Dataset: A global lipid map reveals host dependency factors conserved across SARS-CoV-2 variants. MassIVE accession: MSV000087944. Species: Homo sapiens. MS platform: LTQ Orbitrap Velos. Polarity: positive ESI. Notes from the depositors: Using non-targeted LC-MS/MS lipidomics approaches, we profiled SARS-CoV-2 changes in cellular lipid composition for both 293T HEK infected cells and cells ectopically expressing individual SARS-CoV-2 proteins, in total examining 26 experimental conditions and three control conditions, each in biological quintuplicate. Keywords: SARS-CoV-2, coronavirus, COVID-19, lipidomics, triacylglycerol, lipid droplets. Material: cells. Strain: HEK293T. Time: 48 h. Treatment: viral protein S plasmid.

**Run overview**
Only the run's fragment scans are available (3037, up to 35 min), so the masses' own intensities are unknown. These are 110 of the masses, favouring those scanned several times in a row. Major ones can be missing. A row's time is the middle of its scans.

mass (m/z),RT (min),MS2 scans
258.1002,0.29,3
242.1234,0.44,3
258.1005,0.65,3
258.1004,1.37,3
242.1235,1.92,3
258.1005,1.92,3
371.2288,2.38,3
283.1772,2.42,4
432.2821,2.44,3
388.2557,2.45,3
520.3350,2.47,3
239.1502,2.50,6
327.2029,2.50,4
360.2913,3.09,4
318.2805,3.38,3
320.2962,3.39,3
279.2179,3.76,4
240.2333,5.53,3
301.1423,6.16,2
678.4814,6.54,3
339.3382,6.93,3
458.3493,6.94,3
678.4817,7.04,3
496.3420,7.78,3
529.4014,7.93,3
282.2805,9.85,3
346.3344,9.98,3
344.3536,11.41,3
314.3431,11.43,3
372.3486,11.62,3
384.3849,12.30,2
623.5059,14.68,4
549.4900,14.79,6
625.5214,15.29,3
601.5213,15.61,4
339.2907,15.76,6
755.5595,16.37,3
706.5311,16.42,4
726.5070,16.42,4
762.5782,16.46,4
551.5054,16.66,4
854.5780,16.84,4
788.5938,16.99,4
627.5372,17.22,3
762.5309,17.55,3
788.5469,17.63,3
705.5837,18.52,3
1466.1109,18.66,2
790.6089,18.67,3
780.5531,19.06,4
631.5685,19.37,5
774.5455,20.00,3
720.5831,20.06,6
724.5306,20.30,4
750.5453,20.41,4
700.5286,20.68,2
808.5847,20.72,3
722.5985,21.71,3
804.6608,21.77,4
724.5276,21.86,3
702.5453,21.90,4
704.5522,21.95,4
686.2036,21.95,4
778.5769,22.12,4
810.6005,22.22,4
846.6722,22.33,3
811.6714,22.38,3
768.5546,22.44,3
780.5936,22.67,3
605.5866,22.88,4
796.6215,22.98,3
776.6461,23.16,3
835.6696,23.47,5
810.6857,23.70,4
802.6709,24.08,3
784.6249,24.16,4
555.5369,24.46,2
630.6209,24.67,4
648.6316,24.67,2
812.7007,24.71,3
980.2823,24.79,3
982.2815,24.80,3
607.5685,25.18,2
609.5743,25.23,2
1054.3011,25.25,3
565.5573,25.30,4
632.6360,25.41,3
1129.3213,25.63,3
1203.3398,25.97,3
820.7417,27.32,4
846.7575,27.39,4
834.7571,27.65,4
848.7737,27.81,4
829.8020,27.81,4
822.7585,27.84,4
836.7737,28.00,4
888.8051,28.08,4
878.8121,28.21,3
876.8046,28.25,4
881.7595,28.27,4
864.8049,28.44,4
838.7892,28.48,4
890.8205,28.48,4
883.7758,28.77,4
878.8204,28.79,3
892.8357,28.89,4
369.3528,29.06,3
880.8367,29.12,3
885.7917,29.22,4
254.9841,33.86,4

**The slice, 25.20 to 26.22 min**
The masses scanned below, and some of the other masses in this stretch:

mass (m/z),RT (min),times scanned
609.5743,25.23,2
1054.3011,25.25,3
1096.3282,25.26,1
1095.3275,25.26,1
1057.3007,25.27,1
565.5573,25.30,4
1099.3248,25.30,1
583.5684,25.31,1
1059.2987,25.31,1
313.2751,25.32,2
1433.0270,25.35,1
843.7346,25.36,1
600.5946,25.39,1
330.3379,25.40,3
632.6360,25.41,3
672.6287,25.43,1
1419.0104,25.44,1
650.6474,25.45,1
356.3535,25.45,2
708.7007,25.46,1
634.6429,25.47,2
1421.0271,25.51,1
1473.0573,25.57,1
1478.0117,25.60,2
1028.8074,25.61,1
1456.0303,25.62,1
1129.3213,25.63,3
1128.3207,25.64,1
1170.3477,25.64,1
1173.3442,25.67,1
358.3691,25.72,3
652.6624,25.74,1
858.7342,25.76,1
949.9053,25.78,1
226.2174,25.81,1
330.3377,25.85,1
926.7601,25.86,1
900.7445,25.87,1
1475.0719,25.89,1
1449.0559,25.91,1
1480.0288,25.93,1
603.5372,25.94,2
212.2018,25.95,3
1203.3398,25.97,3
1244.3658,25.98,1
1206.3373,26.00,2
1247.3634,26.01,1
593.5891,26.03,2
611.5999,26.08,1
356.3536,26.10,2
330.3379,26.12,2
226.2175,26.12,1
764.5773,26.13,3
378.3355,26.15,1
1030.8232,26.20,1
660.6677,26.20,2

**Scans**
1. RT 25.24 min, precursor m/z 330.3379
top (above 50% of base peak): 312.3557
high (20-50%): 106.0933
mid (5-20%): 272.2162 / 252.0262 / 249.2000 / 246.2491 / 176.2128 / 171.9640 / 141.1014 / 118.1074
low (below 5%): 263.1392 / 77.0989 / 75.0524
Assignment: Ion formula probably C20H44NO2+. Some main peaks are unassigned, so the spectrum may be mixed.

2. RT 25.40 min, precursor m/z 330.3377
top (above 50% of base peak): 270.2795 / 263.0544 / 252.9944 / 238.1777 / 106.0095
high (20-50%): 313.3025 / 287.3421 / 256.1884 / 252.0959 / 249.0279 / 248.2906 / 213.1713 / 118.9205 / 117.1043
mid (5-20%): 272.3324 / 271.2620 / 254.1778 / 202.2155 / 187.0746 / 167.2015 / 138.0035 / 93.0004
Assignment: Composition C20H44NO2+; not identified further. Some main peaks are unassigned, so the spectrum may be mixed.

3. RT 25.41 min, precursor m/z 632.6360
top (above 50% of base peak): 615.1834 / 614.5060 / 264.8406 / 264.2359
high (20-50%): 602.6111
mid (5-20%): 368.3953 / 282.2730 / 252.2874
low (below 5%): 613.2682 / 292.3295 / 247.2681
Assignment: Composition C42H82NO2+; not identified further. This scan alone may not settle the call. Some main peaks are unassigned, so the spectrum may be mixed.

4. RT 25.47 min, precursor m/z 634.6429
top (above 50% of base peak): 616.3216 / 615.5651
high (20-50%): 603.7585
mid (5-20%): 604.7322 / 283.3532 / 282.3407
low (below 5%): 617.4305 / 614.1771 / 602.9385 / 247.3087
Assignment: Ion formula probably C42H82NO2+. What was isolated is the M+2 isotope of that ion.

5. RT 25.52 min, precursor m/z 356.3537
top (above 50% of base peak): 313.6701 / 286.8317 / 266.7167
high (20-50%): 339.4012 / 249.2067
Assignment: Composition C22H46NO2+; not identified further. Some main peaks are unassigned, so the spectrum may be mixed.

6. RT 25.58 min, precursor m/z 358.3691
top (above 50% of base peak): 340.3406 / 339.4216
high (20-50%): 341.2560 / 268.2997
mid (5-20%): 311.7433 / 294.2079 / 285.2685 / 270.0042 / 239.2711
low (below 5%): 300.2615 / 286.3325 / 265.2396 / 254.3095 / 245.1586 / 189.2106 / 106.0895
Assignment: Composition C22H48NO2+; not identified further. Some main peaks are unassigned, so the spectrum may be mixed.

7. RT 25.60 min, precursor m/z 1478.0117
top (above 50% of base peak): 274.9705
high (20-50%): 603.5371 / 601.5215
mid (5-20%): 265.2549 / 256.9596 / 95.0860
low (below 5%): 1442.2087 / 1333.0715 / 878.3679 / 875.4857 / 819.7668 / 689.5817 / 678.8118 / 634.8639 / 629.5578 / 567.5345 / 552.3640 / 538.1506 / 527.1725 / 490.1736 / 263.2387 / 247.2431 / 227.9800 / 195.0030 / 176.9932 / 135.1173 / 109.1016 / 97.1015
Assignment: Tentatively the lipid CL 72:5 (C81H148O17P2, [M+Na]+).
Peak assignments:
274.9705 C3H10NaO9P2+
256.9596 C3H8NaO8P2+
95.0860 C7H11+

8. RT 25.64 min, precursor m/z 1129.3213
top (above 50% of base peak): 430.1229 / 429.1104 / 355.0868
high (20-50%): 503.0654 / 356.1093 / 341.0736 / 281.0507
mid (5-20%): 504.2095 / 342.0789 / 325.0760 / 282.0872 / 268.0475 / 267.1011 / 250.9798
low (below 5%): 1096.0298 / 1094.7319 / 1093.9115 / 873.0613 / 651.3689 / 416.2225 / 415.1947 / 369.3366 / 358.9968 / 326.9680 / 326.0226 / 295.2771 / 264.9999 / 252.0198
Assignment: Likely siloxane background ion. This scan alone may not settle the call.

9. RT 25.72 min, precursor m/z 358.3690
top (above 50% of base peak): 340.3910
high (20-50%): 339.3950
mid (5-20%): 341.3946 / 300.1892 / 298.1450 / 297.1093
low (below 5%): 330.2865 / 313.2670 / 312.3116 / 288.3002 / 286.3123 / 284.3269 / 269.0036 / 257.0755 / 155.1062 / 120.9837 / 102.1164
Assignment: Ion formula probably C22H48NO2+. Some main peaks are unassigned, so the spectrum may be mixed.

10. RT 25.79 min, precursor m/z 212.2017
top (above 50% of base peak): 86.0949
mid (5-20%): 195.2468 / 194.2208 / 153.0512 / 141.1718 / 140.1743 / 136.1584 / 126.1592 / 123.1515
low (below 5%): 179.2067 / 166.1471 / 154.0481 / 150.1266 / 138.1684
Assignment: Ion formula probably C13H26NO+. Some main peaks are unassigned, so the spectrum may be mixed.

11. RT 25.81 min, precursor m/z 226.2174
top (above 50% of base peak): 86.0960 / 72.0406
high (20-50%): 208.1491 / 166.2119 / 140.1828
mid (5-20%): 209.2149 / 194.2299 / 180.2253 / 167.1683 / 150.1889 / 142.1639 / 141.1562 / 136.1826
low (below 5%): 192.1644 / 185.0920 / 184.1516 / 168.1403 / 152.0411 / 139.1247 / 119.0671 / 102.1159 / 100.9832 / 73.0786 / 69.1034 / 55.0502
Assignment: Likely formula C14H27NO ([M+H]+, ion C14H28NO+). Some main peaks are unassigned, so the spectrum may be mixed.

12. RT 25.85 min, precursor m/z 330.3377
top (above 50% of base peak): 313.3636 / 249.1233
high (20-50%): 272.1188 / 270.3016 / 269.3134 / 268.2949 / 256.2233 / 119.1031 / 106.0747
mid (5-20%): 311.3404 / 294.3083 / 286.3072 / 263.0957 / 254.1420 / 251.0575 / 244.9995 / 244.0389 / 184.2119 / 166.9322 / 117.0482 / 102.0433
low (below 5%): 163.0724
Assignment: Ion formula probably C20H44NO2+. Some main peaks are unassigned, so the spectrum may be mixed.

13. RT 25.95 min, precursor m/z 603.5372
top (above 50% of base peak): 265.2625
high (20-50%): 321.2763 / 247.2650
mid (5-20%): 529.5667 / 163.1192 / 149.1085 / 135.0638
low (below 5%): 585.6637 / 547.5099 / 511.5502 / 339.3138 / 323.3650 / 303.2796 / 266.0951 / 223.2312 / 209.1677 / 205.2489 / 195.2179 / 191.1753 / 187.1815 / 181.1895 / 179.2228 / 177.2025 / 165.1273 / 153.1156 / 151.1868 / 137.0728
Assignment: Ion formula probably C39H71O4+. This scan alone may not settle the call. Some main peaks are unassigned, so the spectrum may be mixed.

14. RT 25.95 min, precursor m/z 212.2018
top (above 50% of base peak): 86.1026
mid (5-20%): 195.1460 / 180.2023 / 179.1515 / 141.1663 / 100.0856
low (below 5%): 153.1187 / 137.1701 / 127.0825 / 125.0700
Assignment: Ion formula probably C13H26NO+. This scan alone may not settle the call. Some main peaks are unassigned, so the spectrum may be mixed.

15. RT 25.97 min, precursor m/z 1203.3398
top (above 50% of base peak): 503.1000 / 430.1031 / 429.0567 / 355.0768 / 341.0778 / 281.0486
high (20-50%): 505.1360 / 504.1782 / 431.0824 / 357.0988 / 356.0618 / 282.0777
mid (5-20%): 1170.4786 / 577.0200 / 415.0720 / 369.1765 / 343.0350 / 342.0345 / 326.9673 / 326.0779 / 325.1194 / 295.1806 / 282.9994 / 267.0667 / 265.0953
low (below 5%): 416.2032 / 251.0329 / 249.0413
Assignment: Likely siloxane background ion. This scan alone may not settle the call.

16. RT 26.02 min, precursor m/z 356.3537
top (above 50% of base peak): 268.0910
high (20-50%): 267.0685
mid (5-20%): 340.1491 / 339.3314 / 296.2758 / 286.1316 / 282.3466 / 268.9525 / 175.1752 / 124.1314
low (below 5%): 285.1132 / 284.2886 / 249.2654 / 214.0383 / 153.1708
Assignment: Composition C22H46NO2+; not identified further. Some main peaks are unassigned, so the spectrum may be mixed.

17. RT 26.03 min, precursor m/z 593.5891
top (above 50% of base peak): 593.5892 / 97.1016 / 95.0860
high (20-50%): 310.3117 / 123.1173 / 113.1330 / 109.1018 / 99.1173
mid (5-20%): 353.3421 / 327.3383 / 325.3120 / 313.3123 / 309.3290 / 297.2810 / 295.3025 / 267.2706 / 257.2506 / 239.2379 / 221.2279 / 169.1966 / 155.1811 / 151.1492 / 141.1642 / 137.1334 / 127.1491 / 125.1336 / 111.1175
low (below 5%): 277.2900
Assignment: Candidate ion formulas, none certain: C39H77O3+ 0.85. The first would be C39H76O3 as [M+H]+. Assuming C39H77O3+: assigned product ions: 353.3421 C23H45O2+, 325.3120 C21H41O2+, 313.3123 C20H41O2+, 297.2810 C19H37O2+, 277.2900 C20H37+, 239.2379 C16H31O+, 221.2279 C16H29+, 169.1966 C12H25+, 155.1811 C11H23+, 151.1492 C11H19+, 141.1642 C10H21+, 137.1334 C10H17+, 127.1491 C9H19+, 125.1336 C9H17+, 123.1173 C9H15+, 113.1330 C8H17+, 111.1175 C8H15+, 109.1018 C8H13+, 99.1173 C7H15+, 97.1016 C7H13+, 95.0860 C7H11+.

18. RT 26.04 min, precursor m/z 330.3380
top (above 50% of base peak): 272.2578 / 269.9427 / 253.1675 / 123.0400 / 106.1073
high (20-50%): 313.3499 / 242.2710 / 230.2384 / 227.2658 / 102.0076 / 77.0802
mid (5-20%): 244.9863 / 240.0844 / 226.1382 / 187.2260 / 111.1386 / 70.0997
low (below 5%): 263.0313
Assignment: Ion formula probably C20H44NO2+. Some main peaks are unassigned, so the spectrum may be mixed.

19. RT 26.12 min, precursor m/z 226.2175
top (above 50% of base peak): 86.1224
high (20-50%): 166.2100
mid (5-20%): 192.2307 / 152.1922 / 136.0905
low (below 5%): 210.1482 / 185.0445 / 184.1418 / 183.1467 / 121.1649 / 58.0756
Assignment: Ion formula probably C14H28NO+. This scan alone may not settle the call. Some main peaks are unassigned, so the spectrum may be mixed.

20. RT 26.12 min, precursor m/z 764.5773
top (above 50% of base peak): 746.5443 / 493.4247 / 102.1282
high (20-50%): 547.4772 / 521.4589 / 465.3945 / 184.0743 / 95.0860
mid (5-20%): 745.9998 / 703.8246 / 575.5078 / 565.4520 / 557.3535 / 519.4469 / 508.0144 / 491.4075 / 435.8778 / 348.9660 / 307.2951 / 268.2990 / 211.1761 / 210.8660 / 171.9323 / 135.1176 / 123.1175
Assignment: Fragments with one fitting formula: 135.1176 C10H15+, 123.1175 C9H15+, 102.1282 C6H16N+, 95.0860 C7H11+.

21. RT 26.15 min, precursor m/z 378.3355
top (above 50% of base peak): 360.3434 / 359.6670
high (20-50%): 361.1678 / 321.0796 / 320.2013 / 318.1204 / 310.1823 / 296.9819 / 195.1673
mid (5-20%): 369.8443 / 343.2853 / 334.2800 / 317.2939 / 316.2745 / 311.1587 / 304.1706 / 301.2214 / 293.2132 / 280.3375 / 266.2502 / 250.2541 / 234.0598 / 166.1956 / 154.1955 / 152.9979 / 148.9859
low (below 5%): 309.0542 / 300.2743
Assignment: Composition C22H45NNaO2+; not identified further. Another ion of the same compound would help confirm this. Some main peaks are unassigned, so the spectrum may be mixed.

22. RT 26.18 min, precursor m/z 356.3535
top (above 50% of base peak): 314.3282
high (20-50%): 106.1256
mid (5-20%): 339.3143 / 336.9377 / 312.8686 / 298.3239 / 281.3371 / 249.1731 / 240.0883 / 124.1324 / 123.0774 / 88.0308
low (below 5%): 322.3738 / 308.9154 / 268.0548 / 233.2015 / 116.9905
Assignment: Ion formula probably C22H46NO2+. Some main peaks are unassigned, so the spectrum may be mixed.

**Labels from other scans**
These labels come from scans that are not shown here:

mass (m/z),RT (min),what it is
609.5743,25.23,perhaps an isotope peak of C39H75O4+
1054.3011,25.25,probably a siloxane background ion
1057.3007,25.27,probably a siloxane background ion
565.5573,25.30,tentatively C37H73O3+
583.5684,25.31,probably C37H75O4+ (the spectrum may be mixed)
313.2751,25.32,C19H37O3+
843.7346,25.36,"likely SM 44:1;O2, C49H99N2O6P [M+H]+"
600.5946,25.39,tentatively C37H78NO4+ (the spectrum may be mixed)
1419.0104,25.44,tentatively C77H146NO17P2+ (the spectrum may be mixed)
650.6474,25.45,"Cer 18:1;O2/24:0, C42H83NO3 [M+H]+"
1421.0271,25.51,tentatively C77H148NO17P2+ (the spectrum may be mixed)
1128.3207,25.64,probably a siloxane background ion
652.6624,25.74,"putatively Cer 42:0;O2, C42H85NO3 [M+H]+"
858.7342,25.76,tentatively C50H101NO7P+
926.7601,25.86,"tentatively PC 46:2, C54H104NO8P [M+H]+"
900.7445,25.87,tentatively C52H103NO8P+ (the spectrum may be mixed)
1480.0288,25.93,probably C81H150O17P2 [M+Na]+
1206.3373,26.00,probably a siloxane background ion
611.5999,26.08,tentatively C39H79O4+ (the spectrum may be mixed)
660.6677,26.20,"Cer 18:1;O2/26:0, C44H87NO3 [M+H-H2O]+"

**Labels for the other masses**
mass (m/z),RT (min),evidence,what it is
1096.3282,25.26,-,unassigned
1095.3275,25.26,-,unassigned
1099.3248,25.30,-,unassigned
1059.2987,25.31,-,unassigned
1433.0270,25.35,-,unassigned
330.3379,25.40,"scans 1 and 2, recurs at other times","tentatively C20H44NO2+ (the spectrum may be mixed) (perhaps background, or a peak's tail)"
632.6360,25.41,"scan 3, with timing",probably [M+H-H2O]+ of the molecule that gives 650.6474 (Cer 18:1;O2/24:0)
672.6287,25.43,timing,probably [M+Na]+ of the molecule that gives 650.6474 (Cer 18:1;O2/24:0)
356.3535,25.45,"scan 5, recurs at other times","probably C22H46NO2+ (the spectrum may be mixed) (perhaps background, or a peak's tail)"
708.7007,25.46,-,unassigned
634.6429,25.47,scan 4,perhaps an isotope peak of C42H82NO2+
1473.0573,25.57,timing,probably [M+NH4]+ of the molecule that gives 1478.0117 (tentatively CL 72:5)
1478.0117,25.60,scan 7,"tentatively CL 72:5, C81H148O17P2 [M+Na]+"
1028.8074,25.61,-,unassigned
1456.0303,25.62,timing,probably [M+H]+ of the molecule that gives 1478.0117 (tentatively CL 72:5)
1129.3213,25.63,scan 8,probably a siloxane background ion
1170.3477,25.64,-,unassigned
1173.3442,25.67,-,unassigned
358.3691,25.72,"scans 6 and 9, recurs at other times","probably C22H48NO2+ (the spectrum may be mixed) (perhaps background, or a peak's tail)"
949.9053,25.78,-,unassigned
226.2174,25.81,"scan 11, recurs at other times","probably C14H27NO [M+H]+ (the spectrum may be mixed) (perhaps background, or a peak's tail)"
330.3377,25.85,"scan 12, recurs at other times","tentatively C20H44NO2+ (the spectrum may be mixed) (perhaps background, or a peak's tail)"
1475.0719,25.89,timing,probably [M+NH4]+ of the molecule that gives 1480.0288 (C81H150O17P2)
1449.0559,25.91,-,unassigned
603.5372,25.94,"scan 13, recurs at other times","tentatively C39H71O4+ (the spectrum may be mixed) (perhaps background, or a peak's tail)"
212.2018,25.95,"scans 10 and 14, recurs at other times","tentatively C13H26NO+ (the spectrum may be mixed) (perhaps background, or a peak's tail)"
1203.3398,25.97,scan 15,probably a siloxane background ion
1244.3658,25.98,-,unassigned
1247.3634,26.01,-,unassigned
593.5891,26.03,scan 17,unassigned
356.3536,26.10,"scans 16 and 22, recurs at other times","probably C22H46NO2+ (the spectrum may be mixed) (perhaps background, or a peak's tail)"
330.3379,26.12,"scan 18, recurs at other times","tentatively C20H44NO2+ (the spectrum may be mixed) (perhaps background, or a peak's tail)"
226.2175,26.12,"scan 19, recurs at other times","tentatively C14H28NO+ (the spectrum may be mixed) (perhaps background, or a peak's tail)"
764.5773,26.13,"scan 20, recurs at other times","unassigned (perhaps background, or a peak's tail)"
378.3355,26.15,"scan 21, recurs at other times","probably C22H45NNaO2+ (the spectrum may be mixed) (perhaps background, or a peak's tail)"
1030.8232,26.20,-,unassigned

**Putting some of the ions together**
- At 25.45 min, 3 masses probably come from one molecule, Cer 18:1;O2/24:0 (C42H83NO3): 650.6474 [M+H]+, 672.6287 [M+Na]+ and 632.6360 [M+H-H2O]+.
- At 25.60 min, 3 masses probably come from one molecule, tentatively CL 72:5 (C81H148O17P2): 1478.0117 [M+Na]+, 1456.0303 [M+H]+ and 1473.0573 [M+NH4]+.
- At 25.93 min, 2 masses probably come from one molecule, C81H150O17P2: 1480.0288 [M+Na]+ and 1475.0719 [M+NH4]+.